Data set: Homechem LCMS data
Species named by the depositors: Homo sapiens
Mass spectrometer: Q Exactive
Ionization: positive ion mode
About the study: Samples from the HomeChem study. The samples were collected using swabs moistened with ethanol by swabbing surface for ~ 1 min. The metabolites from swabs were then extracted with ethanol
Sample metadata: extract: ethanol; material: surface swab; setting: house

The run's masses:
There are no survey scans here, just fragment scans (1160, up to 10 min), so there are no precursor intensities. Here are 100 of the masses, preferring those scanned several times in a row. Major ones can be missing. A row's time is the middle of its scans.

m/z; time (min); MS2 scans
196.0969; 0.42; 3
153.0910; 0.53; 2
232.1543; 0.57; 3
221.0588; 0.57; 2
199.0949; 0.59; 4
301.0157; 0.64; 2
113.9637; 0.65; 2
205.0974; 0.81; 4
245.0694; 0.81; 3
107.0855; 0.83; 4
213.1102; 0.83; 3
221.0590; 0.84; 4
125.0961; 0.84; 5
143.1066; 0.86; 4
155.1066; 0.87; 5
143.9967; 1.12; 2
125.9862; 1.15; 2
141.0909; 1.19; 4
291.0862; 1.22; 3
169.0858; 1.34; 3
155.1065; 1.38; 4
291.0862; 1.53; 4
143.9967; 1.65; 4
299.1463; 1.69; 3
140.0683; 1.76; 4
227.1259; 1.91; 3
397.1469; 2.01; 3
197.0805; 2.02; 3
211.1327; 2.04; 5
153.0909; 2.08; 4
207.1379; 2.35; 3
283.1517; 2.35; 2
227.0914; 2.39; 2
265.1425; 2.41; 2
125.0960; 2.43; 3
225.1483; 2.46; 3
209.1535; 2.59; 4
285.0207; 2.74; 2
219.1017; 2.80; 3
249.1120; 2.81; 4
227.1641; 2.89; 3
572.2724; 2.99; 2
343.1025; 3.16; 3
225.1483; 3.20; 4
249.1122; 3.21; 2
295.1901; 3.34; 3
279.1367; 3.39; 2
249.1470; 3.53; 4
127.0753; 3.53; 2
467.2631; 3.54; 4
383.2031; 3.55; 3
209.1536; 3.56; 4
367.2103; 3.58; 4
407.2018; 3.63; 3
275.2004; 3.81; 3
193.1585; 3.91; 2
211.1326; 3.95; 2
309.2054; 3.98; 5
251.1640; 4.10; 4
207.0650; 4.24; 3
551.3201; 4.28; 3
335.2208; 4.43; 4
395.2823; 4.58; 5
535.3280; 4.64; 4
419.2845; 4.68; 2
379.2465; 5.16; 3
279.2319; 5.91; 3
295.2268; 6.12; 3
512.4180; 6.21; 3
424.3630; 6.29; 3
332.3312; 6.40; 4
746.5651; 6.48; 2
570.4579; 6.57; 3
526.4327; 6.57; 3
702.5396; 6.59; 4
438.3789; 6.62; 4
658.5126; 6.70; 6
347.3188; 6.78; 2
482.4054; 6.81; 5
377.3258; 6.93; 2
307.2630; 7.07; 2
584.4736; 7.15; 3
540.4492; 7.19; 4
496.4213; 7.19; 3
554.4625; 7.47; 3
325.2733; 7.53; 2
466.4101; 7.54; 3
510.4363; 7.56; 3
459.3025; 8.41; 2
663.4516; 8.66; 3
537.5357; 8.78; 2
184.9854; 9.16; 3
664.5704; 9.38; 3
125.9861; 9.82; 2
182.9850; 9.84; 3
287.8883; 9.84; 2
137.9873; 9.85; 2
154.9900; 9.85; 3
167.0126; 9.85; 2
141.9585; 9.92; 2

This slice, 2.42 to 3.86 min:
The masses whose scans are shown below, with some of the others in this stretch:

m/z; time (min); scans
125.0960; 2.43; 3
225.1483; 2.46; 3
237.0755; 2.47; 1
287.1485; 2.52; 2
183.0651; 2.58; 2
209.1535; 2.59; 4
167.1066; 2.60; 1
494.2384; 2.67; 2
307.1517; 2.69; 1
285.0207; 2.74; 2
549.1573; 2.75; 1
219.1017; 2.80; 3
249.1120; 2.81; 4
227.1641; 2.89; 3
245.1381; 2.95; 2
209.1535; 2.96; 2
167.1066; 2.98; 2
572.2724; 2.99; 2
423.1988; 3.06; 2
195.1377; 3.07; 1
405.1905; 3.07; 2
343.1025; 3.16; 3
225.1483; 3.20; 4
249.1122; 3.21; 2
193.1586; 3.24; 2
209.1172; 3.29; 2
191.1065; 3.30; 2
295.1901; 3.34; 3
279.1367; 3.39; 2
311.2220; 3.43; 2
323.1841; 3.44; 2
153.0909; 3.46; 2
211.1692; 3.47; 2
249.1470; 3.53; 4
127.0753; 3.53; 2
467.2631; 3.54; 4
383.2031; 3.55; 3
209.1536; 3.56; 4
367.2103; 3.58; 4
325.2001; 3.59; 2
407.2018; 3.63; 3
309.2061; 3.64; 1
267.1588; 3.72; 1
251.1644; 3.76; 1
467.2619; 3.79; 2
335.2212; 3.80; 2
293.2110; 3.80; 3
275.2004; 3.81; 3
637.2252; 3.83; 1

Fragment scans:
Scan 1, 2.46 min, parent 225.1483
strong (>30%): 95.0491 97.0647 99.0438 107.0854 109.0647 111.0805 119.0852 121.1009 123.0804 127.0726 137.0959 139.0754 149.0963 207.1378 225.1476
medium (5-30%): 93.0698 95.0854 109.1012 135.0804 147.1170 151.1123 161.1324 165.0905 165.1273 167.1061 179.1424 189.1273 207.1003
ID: C13H21O3+; most likely C13H20O3 as [M+H]+. No structure assigned. Estimated probability 0.76.
Peak assignments:
  225.1476: C13H21O3+ precursor
  207.1378: C13H19O2+ (H2O lost)
  189.1273: C13H17O+ (2 H2O lost)
  179.1424: C12H19O+ (CH2O2 lost)
  167.1061: C10H15O2+ (C3H6O lost)
  165.1273: C11H17O+ (C2H4O2 lost)
  165.0905: C10H13O2+ (C3H8O lost)
  161.1324: C12H17+ (CH2O2 + H2O lost)
  151.1123: C10H15O+ (C3H6O2 lost)
  149.0963: C10H13O+ (C3H8O2 lost)
  147.1170: C11H15+ (C2H6O3 lost)
  139.0754: C8H11O2+ (C5H10O lost)
  137.0959: C9H13O+ (C4H8O2 lost)
  135.0804: C9H11O+ (C4H10O2 lost)
  123.0804: C8H11O+
  121.1009: C9H13+
  119.0852: C9H11+
  111.0805: C7H11O+
  109.1012: C8H13+
  109.0647: C7H9O+
  107.0854: C8H11+
  99.0438: C5H7O2+
  97.0647: C6H9O+
  95.0854: C7H11+
  95.0491: C6H7O+
  93.0698: C7H9+

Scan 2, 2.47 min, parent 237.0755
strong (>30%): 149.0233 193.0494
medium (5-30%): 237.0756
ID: The ion is C12H13O5+. Estimated probability 0.97.
Peak assignments:
  237.0756: C12H13O5+ precursor
  193.0494: C10H9O4+ (C2H4O lost)
  149.0233: C8H5O3+ (C4H8O2 lost)
Structure candidates, most likely first:
  25% Bis(2-Hydroxyethyl) terephthalate, O=C(OCCO)c1ccc(C(=O)OCCO)cc1 as [M+H-H2O]+
  8% O=C1OCCOCCOC(=O)c2ccccc21 as [M+H]+
  7% O=C1OCCOCCOC(=O)c2cccc1c2 as [M+H]+
  7% O=C1OCCOCCOC(=O)c2ccc1cc2 as [M+H]+
  53% not listed

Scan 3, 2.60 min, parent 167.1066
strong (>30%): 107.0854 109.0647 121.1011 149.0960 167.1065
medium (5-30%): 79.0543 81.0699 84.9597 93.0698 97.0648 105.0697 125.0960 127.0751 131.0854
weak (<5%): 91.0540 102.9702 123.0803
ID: The ion is C10H15O2+. Estimated probability 1.00.
Peak assignments:
  167.1065: C10H15O2+ precursor
  149.0960: C10H13O+ (H2O lost)
  131.0854: C10H11+ (2 H2O lost)
  127.0751: C7H11O2+ (C3H4 lost)
  125.0960: C8H13O+ (C2H2O lost)
  121.1011: C9H13+ (CH2O2 lost)
  109.0647: C7H9O+ (C3H6O lost)
  107.0854: C8H11+ (C2H4O2 lost)
  105.0697: C8H9+ (C2H6O2 lost)
  97.0648: C6H9O+ (C4H6O lost)
  93.0698: C7H9+ (C3H6O2 lost)
  81.0699: C6H9+ (C4H6O2 lost)
  79.0543: C6H7+ (C4H8O2 lost)

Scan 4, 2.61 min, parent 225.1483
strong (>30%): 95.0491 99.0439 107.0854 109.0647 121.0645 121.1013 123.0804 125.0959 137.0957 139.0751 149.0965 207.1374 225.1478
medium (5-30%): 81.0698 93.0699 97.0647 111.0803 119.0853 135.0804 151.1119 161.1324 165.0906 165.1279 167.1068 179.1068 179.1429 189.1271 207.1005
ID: C13H21O3+; most likely C13H20O3 as [M+H]+. No structure assigned. Estimated probability 0.88.
Peak assignments:
  225.1478: C13H21O3+ precursor
  207.1374: C13H19O2+ (H2O lost)
  189.1271: C13H17O+ (2 H2O lost)
  179.1429: C12H19O+ (CH2O2 lost)
  179.1068: C11H15O2+ (C2H6O lost)
  167.1068: C10H15O2+ (C3H6O lost)
  165.1279: C11H17O+ (C2H4O2 lost)
  165.0906: C10H13O2+ (C3H8O lost)
  161.1324: C12H17+ (CH2O2 + H2O lost)
  151.1119: C10H15O+ (C3H6O2 lost)
  149.0965: C10H13O+ (C3H8O2 lost)
  139.0751: C8H11O2+ (C5H10O lost)
  137.0957: C9H13O+ (C4H8O2 lost)
  135.0804: C9H11O+ (C4H10O2 lost)
  125.0959: C8H13O+
  123.0804: C8H11O+
  121.1013: C9H13+
  121.0645: C8H9O+
  119.0853: C9H11+
  111.0803: C7H11O+
  109.0647: C7H9O+
  107.0854: C8H11+
  99.0439: C5H7O2+
  97.0647: C6H9O+
  95.0491: C6H7O+
  93.0699: C7H9+
  81.0698: C6H9+

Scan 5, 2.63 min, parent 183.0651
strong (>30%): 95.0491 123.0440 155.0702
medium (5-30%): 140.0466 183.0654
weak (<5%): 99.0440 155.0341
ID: C9H11O4+; most likely C9H10O4 as [M+H]+. No structure assigned. Estimated probability 0.96.
Peak assignments:
  183.0654: C9H11O4+ precursor
  155.0702: C8H11O3+ (CO lost)
  155.0341: C7H7O4+ (C2H4 lost)
  140.0466: C7H8O3+•
  123.0440: C7H7O2+ (C2H4O2 lost)
  99.0440: C5H7O2+ (C4H4O2 lost)
  95.0491: C6H7O+ (C3H4O3 lost)
Structure candidates for C9H10O4 [M+H]+, most likely first:
  28% Syringaldehyde, COc1cc(C=O)cc(OC)c1O
  3% 5-hydroxy-2,4-dimethoxybenzaldehyde, COc1cc(OC)c(C=O)cc1O
  3% 4-hydroxy-2,5-dimethoxybenzaldehyde, COc1cc(C=O)c(OC)cc1O
  66% not listed

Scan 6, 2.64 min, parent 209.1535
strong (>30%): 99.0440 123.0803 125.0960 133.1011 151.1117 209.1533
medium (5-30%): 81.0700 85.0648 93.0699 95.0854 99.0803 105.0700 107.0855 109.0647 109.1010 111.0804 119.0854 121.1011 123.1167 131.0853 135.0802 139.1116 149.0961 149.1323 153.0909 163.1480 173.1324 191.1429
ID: The ion is C13H21O2+. Estimated probability 1.00.
Peak assignments:
  209.1533: C13H21O2+ precursor
  191.1429: C13H19O+ (H2O lost)
  173.1324: C13H17+ (2 H2O lost)
  163.1480: C12H19+ (CH2O2 lost)
  153.0909: C9H13O2+ (C4H8 lost)
  151.1117: C10H15O+ (C3H6O lost)
  149.1323: C11H17+ (C2H4O2 lost)
  149.0961: C10H13O+ (C3H8O lost)
  139.1116: C9H15O+ (C4H6O lost)
  135.0802: C9H11O+ (C4H10O lost)
  133.1011: C10H13+ (C3H8O2 lost)
  131.0853: C10H11+
  125.0960: C8H13O+ (C5H8O lost)
  123.1167: C9H15+ (C4H6O2 lost)
  123.0803: C8H11O+ (C5H10O lost)
  121.1011: C9H13+ (C4H8O2 lost)
  119.0854: C9H11+ (C4H10O2 lost)
  111.0804: C7H11O+ (C6H10O lost)
  109.1010: C8H13+
  109.0647: C7H9O+
  107.0855: C8H11+
  105.0700: C8H9+
  99.0803: C6H11O+
  99.0440: C5H7O2+
  95.0854: C7H11+
  93.0699: C7H9+
  85.0648: C5H9O+
  81.0700: C6H9+

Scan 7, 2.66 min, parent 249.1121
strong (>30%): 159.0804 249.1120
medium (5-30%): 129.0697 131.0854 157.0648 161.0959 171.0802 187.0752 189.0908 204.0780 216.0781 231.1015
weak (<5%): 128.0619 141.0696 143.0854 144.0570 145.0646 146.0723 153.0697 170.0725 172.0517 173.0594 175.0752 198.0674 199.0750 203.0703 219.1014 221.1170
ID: The ion is C14H17O4+. Estimated probability 1.00.
Peak assignments:
  249.1120: C14H17O4+ precursor
  231.1015: C14H15O3+ (H2O lost)
  221.1170: C13H17O3+ (CO lost)
  219.1014: C13H15O3+ (CH2O lost)
  216.0781: C13H12O3+•
  204.0780: C12H12O3+•
  203.0703: C12H11O3+ (C2H6O lost)
  199.0750: C13H11O2+
  189.0908: C12H13O2+ (C2H4O2 lost)
  187.0752: C12H11O2+ (C2H6O2 lost)
  175.0752: C11H11O2+ (C3H6O2 lost)
  173.0594: C11H9O2+ (C3H8O2 lost)
  171.0802: C12H11O+ (C2H6O3 lost)
  170.0725: C12H10O+•
  161.0959: C11H13O+ (C3H4O3 lost)
  159.0804: C11H11O+ (C3H6O3 lost)
  157.0648: C11H9O+ (C3H8O3 lost)
  153.0697: C12H9+
  145.0646: C10H9O+
  144.0570: C10H8O+•
  143.0854: C11H11+
  141.0696: C11H9+
  131.0854: C10H11+
  129.0697: C10H9+
  128.0619: C10H8+•

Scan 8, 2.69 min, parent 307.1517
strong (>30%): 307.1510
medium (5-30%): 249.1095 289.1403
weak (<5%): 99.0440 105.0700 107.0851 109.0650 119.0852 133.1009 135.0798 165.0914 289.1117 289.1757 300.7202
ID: C15H24NaO5+; most likely C15H24O5 as [M+Na]+. No structure assigned. Estimated probability 1.00. Class: Prenol lipids.
Peak assignments:
  307.1510: C15H24NaO5+ precursor
  289.1403: C15H22NaO4+ (H2O lost)
  249.1095: C12H18NaO4+ (C3H6O lost)
  165.0914: C10H13O2+
  135.0798: C9H11O+
  133.1009: C10H13+
  119.0852: C9H11+
  109.0650: C7H9O+
  107.0851: C8H11+
  105.0700: C8H9+
  99.0440: C5H7O2+
Structure candidates for C15H24O5 [M+Na]+, most likely first:
  26% Dihydroartemisinin, CC1CCC2C(C)C(O)OC3OC4(C)CCC1C32OO4
  6% CC1(C)OOC2(O)CC(C)(O)C3CCC(C)(O)C3C=C12
  3% CC(C)(O)C1=CC2(O)C(C)(CCC(O)C2(C)O)CC1=O
  65% not listed

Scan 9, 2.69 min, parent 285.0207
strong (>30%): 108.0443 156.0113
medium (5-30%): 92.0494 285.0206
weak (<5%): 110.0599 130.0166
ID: [M+H]+ of Sulfachloropyridazine (C10H9ClN4O2S); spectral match. Nc1ccc(S(=O)(=O)Nc2ccc(Cl)nn2)cc1. Belongs to Benzenoids > Benzene and substituted derivatives.
Peak assignments:
  285.0206: C10H10ClN4O2S+ precursor
  156.0113: C6H6NO2S+
  130.0166: C4H5ClN3+
  110.0599: C6H8NO+
  108.0443: C6H6NO+
  92.0494: C6H6N+

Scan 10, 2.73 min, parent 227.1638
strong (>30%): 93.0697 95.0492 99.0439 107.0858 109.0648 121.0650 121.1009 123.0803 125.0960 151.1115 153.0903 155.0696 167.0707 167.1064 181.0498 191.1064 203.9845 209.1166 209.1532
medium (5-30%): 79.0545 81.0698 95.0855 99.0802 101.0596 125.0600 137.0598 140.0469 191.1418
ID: C13H23O3+; most likely C13H22O3 as [M+H]+. No structure assigned. Estimated probability 0.93.
Peak assignments:
  209.1532: C13H21O2+ (H2O lost)
  167.1064: C10H15O2+ (C3H8O lost)
  155.0696: C8H11O3+ (C5H12 lost)
  153.0903: C9H13O2+ (C4H10O lost)
  151.1115: C10H15O+ (C3H8O2 lost)
  125.0960: C8H13O+
  125.0600: C7H9O2+
  123.0803: C8H11O+
  121.1009: C9H13+
  121.0650: C8H9O+
  109.0648: C7H9O+
  107.0858: C8H11+
  101.0596: C5H9O2+
  99.0802: C6H11O+
  99.0439: C5H7O2+
  95.0855: C7H11+
  95.0492: C6H7O+
  93.0697: C7H9+
  81.0698: C6H9+
  79.0545: C6H7+

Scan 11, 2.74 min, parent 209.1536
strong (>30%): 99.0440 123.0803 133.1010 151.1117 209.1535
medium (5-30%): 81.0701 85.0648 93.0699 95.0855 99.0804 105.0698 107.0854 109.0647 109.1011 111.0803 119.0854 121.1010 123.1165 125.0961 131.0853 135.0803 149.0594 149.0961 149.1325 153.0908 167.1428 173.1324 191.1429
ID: The ion is C13H21O2+. Estimated probability 1.00.
Peak assignments:
  209.1535: C13H21O2+ precursor
  191.1429: C13H19O+ (H2O lost)
  173.1324: C13H17+ (2 H2O lost)
  167.1428: C11H19O+ (C2H2O lost)
  153.0908: C9H13O2+ (C4H8 lost)
  151.1117: C10H15O+ (C3H6O lost)
  149.1325: C11H17+ (C2H4O2 lost)
  149.0961: C10H13O+ (C3H8O lost)
  135.0803: C9H11O+ (C4H10O lost)
  133.1010: C10H13+ (C3H8O2 lost)
  131.0853: C10H11+
  125.0961: C8H13O+ (C5H8O lost)
  123.1165: C9H15+ (C4H6O2 lost)
  123.0803: C8H11O+ (C5H10O lost)
  121.1010: C9H13+ (C4H8O2 lost)
  119.0854: C9H11+ (C4H10O2 lost)
  111.0803: C7H11O+ (C6H10O lost)
  109.1011: C8H13+
  109.0647: C7H9O+
  107.0854: C8H11+
  105.0698: C8H9+
  99.0804: C6H11O+
  99.0440: C5H7O2+
  95.0855: C7H11+
  93.0699: C7H9+
  85.0648: C5H9O+
  81.0701: C6H9+

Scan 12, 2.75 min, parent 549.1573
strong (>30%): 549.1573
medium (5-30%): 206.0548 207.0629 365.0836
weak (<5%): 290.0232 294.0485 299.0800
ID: Best ion formula, uncertain: C24H30NaO13+. Estimated probability 0.86.
Peak assignments:
  549.1573: C24H30NaO13+ precursor
  365.0836: C15H18NaO9+
  207.0629: C9H12NaO4+
  206.0548: C9H11NaO4+•
Structure candidates for C24H30O13 [M+Na]+, most likely first:
  12% COc1cc(C(=O)OCC2OC(Oc3cc(OC)c(OC)c(OC)c3)C(O)C(O)C2O)cc(OC)c1O
  4% COc1cc(OC)c(OC2OC(COC(=O)c3cc(OC)c(O)c(OC)c3)C(O)C(O)C2O)c(OC)c1 (in silico)
  84% not listed

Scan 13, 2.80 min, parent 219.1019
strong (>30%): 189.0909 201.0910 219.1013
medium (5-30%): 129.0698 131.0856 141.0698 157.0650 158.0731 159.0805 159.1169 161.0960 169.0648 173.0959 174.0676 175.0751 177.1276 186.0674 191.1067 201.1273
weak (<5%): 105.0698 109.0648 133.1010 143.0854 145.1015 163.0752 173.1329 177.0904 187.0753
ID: The ion is C13H15O3+. Estimated probability 1.00.
Peak assignments:
  219.1013: C13H15O3+ precursor
  201.0910: C13H13O2+ (H2O lost)
  191.1067: C12H15O2+ (CO lost)
  189.0909: C12H13O2+ (CH2O lost)
  187.0753: C12H11O2+ (CH4O lost)
  186.0674: C12H10O2+•
  177.0904: C11H13O2+ (C2H2O lost)
  175.0751: C11H11O2+ (C2H4O lost)
  174.0676: C11H10O2+•
  173.0959: C12H13O+ (CH2O2 lost)
  169.0648: C12H9O+
  163.0752: C10H11O2+ (C3H4O lost)
  161.0960: C11H13O+ (C2H2O2 lost)
  159.0805: C11H11O+ (C2H4O2 lost)
  157.0650: C11H9O+ (C2H6O2 lost)
  145.1015: C11H13+ (C2H2O3 lost)
  143.0854: C11H11+ (C2H4O3 lost)
  141.0698: C11H9+ (C2H6O3 lost)
  133.1010: C10H13+ (C3H2O3 lost)
  131.0856: C10H11+ (C3H4O3 lost)
  129.0698: C10H9+ (C3H6O3 lost)
  109.0648: C7H9O+
  105.0698: C8H9+

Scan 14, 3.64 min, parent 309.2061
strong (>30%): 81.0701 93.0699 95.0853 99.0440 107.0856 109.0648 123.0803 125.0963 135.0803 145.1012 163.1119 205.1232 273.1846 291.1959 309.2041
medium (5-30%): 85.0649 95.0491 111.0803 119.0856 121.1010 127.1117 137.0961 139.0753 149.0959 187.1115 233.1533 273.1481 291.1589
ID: The ion is C18H29O4+. Estimated probability 0.93.
Peak assignments:
  309.2041: C18H29O4+ precursor
  291.1959: C18H27O3+ (H2O lost)
  273.1846: C18H25O2+ (2 H2O lost)
  233.1533: C15H21O2+ (C3H8O2 lost)
  205.1232: C13H17O2+
  163.1119: C11H15O+
  149.0959: C10H13O+
  145.1012: C11H13+
  139.0753: C8H11O2+
  137.0961: C9H13O+
  135.0803: C9H11O+
  127.1117: C8H15O+
  125.0963: C8H13O+
  123.0803: C8H11O+
  121.1010: C9H13+
  119.0856: C9H11+
  111.0803: C7H11O+
  109.0648: C7H9O+
  107.0856: C8H11+
  99.0440: C5H7O2+
  95.0853: C7H11+
  95.0491: C6H7O+
  93.0699: C7H9+
  85.0649: C5H9O+
  81.0701: C6H9+

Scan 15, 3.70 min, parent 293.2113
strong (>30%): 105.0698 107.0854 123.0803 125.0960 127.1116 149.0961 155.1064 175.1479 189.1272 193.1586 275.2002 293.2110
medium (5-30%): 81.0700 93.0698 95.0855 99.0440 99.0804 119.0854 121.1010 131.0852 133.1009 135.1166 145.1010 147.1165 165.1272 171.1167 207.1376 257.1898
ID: The ion is C18H29O3+. Estimated probability 1.00.
Peak assignments:
  293.2110: C18H29O3+ precursor
  275.2002: C18H27O2+ (H2O lost)
  257.1898: C18H25O+ (2 H2O lost)
  207.1376: C13H19O2+ (C5H10O lost)
  193.1586: C13H21O+
  189.1272: C13H17O+
  175.1479: C13H19+
  165.1272: C11H17O+
  155.1064: C9H15O2+
  149.0961: C10H13O+
  147.1165: C11H15+
  145.1010: C11H13+
  135.1166: C10H15+
  133.1009: C10H13+
  131.0852: C10H11+
  127.1116: C8H15O+
  125.0960: C8H13O+
  123.0803: C8H11O+
  121.1010: C9H13+
  119.0854: C9H11+
  107.0854: C8H11+
  105.0698: C8H9+
  99.0804: C6H11O+
  99.0440: C5H7O2+
  95.0855: C7H11+
  93.0698: C7H9+
  81.0700: C6H9+

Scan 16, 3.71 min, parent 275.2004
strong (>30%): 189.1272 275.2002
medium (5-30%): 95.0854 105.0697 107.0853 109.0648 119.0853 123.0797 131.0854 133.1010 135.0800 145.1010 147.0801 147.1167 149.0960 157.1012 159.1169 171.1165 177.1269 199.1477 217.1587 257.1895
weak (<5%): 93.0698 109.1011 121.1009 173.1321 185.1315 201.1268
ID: The ion is C18H27O2+. Estimated probability 1.00.
Peak assignments:
  275.2002: C18H27O2+ precursor
  257.1895: C18H25O+ (H2O lost)
  217.1587: C15H21O+ (C3H6O lost)
  199.1477: C15H19+ (C3H8O2 lost)
  189.1272: C13H17O+ (C5H10O lost)
  177.1269: C12H17O+ (C6H10O lost)
  171.1165: C13H15+
  159.1169: C12H15+
  157.1012: C12H13+
  149.0960: C10H13O+
  147.1167: C11H15+
  147.0801: C10H11O+
  145.1010: C11H13+
  135.0800: C9H11O+
  133.1010: C10H13+
  131.0854: C10H11+
  123.0797: C8H11O+
  121.1009: C9H13+
  119.0853: C9H11+
  109.0648: C7H9O+
  107.0853: C8H11+
  105.0697: C8H9+
  95.0854: C7H11+
  93.0698: C7H9+

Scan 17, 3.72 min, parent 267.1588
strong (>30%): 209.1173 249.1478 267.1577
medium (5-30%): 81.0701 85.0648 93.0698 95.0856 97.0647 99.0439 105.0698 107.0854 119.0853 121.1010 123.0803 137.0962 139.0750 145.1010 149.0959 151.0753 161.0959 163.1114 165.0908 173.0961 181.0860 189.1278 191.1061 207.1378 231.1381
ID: The ion is C15H23O4+. Estimated probability 1.00.
Peak assignments:
  267.1577: C15H23O4+ precursor
  249.1478: C15H21O3+ (H2O lost)
  231.1381: C15H19O2+ (2 H2O lost)
  209.1173: C12H17O3+ (C3H6O lost)
  207.1378: C13H19O2+ (C2H4O2 lost)
  191.1061: C12H15O2+ (C3H8O2 lost)
  189.1278: C13H17O+ (C2H6O3 lost)
  181.0860: C10H13O3+ (C5H10O lost)
  173.0961: C12H13O+
  165.0908: C10H13O2+
  163.1114: C11H15O+
  161.0959: C11H13O+
  151.0753: C9H11O2+
  149.0959: C10H13O+
  145.1010: C11H13+
  139.0750: C8H11O2+
  137.0962: C9H13O+
  123.0803: C8H11O+
  121.1010: C9H13+
  119.0853: C9H11+
  107.0854: C8H11+
  105.0698: C8H9+
  99.0439: C5H7O2+
  97.0647: C6H9O+
  95.0856: C7H11+
  93.0698: C7H9+
  85.0648: C5H9O+
  81.0701: C6H9+

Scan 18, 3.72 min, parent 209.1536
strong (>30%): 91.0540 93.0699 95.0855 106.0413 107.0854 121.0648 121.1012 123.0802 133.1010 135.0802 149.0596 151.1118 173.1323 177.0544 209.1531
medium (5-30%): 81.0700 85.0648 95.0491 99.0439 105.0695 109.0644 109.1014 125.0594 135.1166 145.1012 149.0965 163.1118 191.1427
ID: The ion is C13H21O2+. Estimated probability 1.00.
Peak assignments:
  209.1531: C13H21O2+ precursor
  191.1427: C13H19O+ (H2O lost)
  173.1323: C13H17+ (2 H2O lost)
  163.1118: C11H15O+ (C2H6O lost)
  151.1118: C10H15O+ (C3H6O lost)
  149.0965: C10H13O+ (C3H8O lost)
  145.1012: C11H13+
  135.1166: C10H15+ (C3H6O2 lost)
  135.0802: C9H11O+ (C4H10O lost)
  133.1010: C10H13+ (C3H8O2 lost)
  125.0594: C7H9O2+ (C6H12 lost)
  123.0802: C8H11O+ (C5H10O lost)
  121.1012: C9H13+ (C4H8O2 lost)
  121.0648: C8H9O+ (C5H12O lost)
  109.1014: C8H13+
  109.0644: C7H9O+
  107.0854: C8H11+
  106.0413: C7H6O+•
  105.0695: C8H9+
  99.0439: C5H7O2+
  95.0855: C7H11+
  95.0491: C6H7O+
  93.0699: C7H9+
  91.0540: C7H7+
  85.0648: C5H9O+
  81.0700: C6H9+

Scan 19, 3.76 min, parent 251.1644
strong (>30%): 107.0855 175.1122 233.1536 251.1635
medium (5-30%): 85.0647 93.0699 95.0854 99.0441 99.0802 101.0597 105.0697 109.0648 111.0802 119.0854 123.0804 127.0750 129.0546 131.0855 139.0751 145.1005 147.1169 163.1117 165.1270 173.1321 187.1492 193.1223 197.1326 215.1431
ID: C15H23O3+; most likely C15H22O3 as [M+H]+. No structure assigned. Estimated probability 0.74.
Peak assignments:
  251.1635: C15H23O3+ precursor
  233.1536: C15H21O2+ (H2O lost)
  215.1431: C15H19O+ (2 H2O lost)
  197.1326: C15H17+ (3 H2O lost)
  193.1223: C12H17O2+ (C3H6O lost)
  175.1122: C12H15O+ (C3H8O2 lost)
  173.1321: C13H17+ (C2H6O3 lost)
  165.1270: C11H17O+ (C4H6O2 lost)
  163.1117: C11H15O+ (C4H8O2 lost)
  147.1169: C11H15+
  145.1005: C11H13+
  139.0751: C8H11O2+
  131.0855: C10H11+
  129.0546: C6H9O3+
  127.0750: C7H11O2+
  123.0804: C8H11O+
  119.0854: C9H11+
  111.0802: C7H11O+
  109.0648: C7H9O+
  107.0855: C8H11+
  105.0697: C8H9+
  101.0597: C5H9O2+
  99.0802: C6H11O+
  99.0441: C5H7O2+
  95.0854: C7H11+
  93.0699: C7H9+
  85.0647: C5H9O+

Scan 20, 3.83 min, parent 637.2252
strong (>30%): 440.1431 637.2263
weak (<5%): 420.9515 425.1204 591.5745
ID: Best ion formula, uncertain: C32H38NaO12+. Estimated probability 0.73. Class: Furanoid lignans.
Peak assignments:
  637.2263: C32H38NaO12+ precursor
  440.1431: C22H25NaO8+•
  425.1204: C21H22NaO8+

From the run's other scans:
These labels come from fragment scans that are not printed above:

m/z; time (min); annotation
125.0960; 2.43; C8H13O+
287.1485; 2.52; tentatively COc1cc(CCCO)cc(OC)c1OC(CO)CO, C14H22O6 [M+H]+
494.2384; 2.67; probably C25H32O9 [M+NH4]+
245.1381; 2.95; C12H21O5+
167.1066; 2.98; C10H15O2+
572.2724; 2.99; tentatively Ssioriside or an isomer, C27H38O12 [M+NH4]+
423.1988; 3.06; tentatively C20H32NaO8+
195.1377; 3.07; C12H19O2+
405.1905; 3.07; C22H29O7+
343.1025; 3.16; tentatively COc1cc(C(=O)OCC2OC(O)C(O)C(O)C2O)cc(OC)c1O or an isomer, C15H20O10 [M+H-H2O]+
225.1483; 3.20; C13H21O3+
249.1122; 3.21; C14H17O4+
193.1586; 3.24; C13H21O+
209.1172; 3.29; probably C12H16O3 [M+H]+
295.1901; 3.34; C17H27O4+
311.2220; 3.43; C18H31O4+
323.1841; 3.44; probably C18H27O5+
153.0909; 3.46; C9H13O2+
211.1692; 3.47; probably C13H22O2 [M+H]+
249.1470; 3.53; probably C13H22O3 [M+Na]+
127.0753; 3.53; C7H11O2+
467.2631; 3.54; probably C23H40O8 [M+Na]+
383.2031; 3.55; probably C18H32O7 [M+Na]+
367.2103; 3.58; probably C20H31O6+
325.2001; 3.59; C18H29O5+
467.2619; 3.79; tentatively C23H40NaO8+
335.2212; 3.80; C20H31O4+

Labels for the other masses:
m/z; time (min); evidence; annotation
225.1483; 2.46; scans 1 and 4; probably C13H20O3 [M+H]+
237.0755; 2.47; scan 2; C12H13O5+
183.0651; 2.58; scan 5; probably C9H10O4 [M+H]+
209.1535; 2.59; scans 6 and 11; C13H21O2+
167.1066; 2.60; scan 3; C10H15O2+
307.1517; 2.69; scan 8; probably C15H24O5 [M+Na]+
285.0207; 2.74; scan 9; putatively Sulfachloropyridazine, C10H9ClN4O2S [M+H]+, often an added standard
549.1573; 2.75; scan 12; tentatively C24H30NaO13+
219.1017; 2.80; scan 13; C13H15O3+
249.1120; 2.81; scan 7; C14H17O4+
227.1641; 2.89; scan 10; probably C13H22O3 [M+H]+
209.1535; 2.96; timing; probably [M+H-H2O]+ of the molecule that gives 227.1641 (C13H22O3)
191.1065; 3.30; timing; probably [M+H-H2O]+ of the molecule that gives 209.1172 (C12H16O3)
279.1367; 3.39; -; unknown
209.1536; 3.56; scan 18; C13H21O2+
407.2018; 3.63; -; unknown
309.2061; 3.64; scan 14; C18H29O4+
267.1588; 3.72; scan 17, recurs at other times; C15H23O4+ (perhaps background, or a peak's tail)
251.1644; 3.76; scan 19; probably C15H22O3 [M+H]+
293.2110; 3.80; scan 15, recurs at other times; C18H29O3+ (perhaps background, or a peak's tail)
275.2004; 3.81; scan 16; C18H27O2+
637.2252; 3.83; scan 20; tentatively C32H38NaO12+

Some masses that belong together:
- At 2.89 min, 2 masses probably come from one molecule, C13H22O3: 227.1641 [M+H]+ and 209.1535 [M+H-H2O]+.
- At 3.29 min, 2 masses probably come from one molecule, C12H16O3: 209.1172 [M+H]+ and 191.1065 [M+H-H2O]+.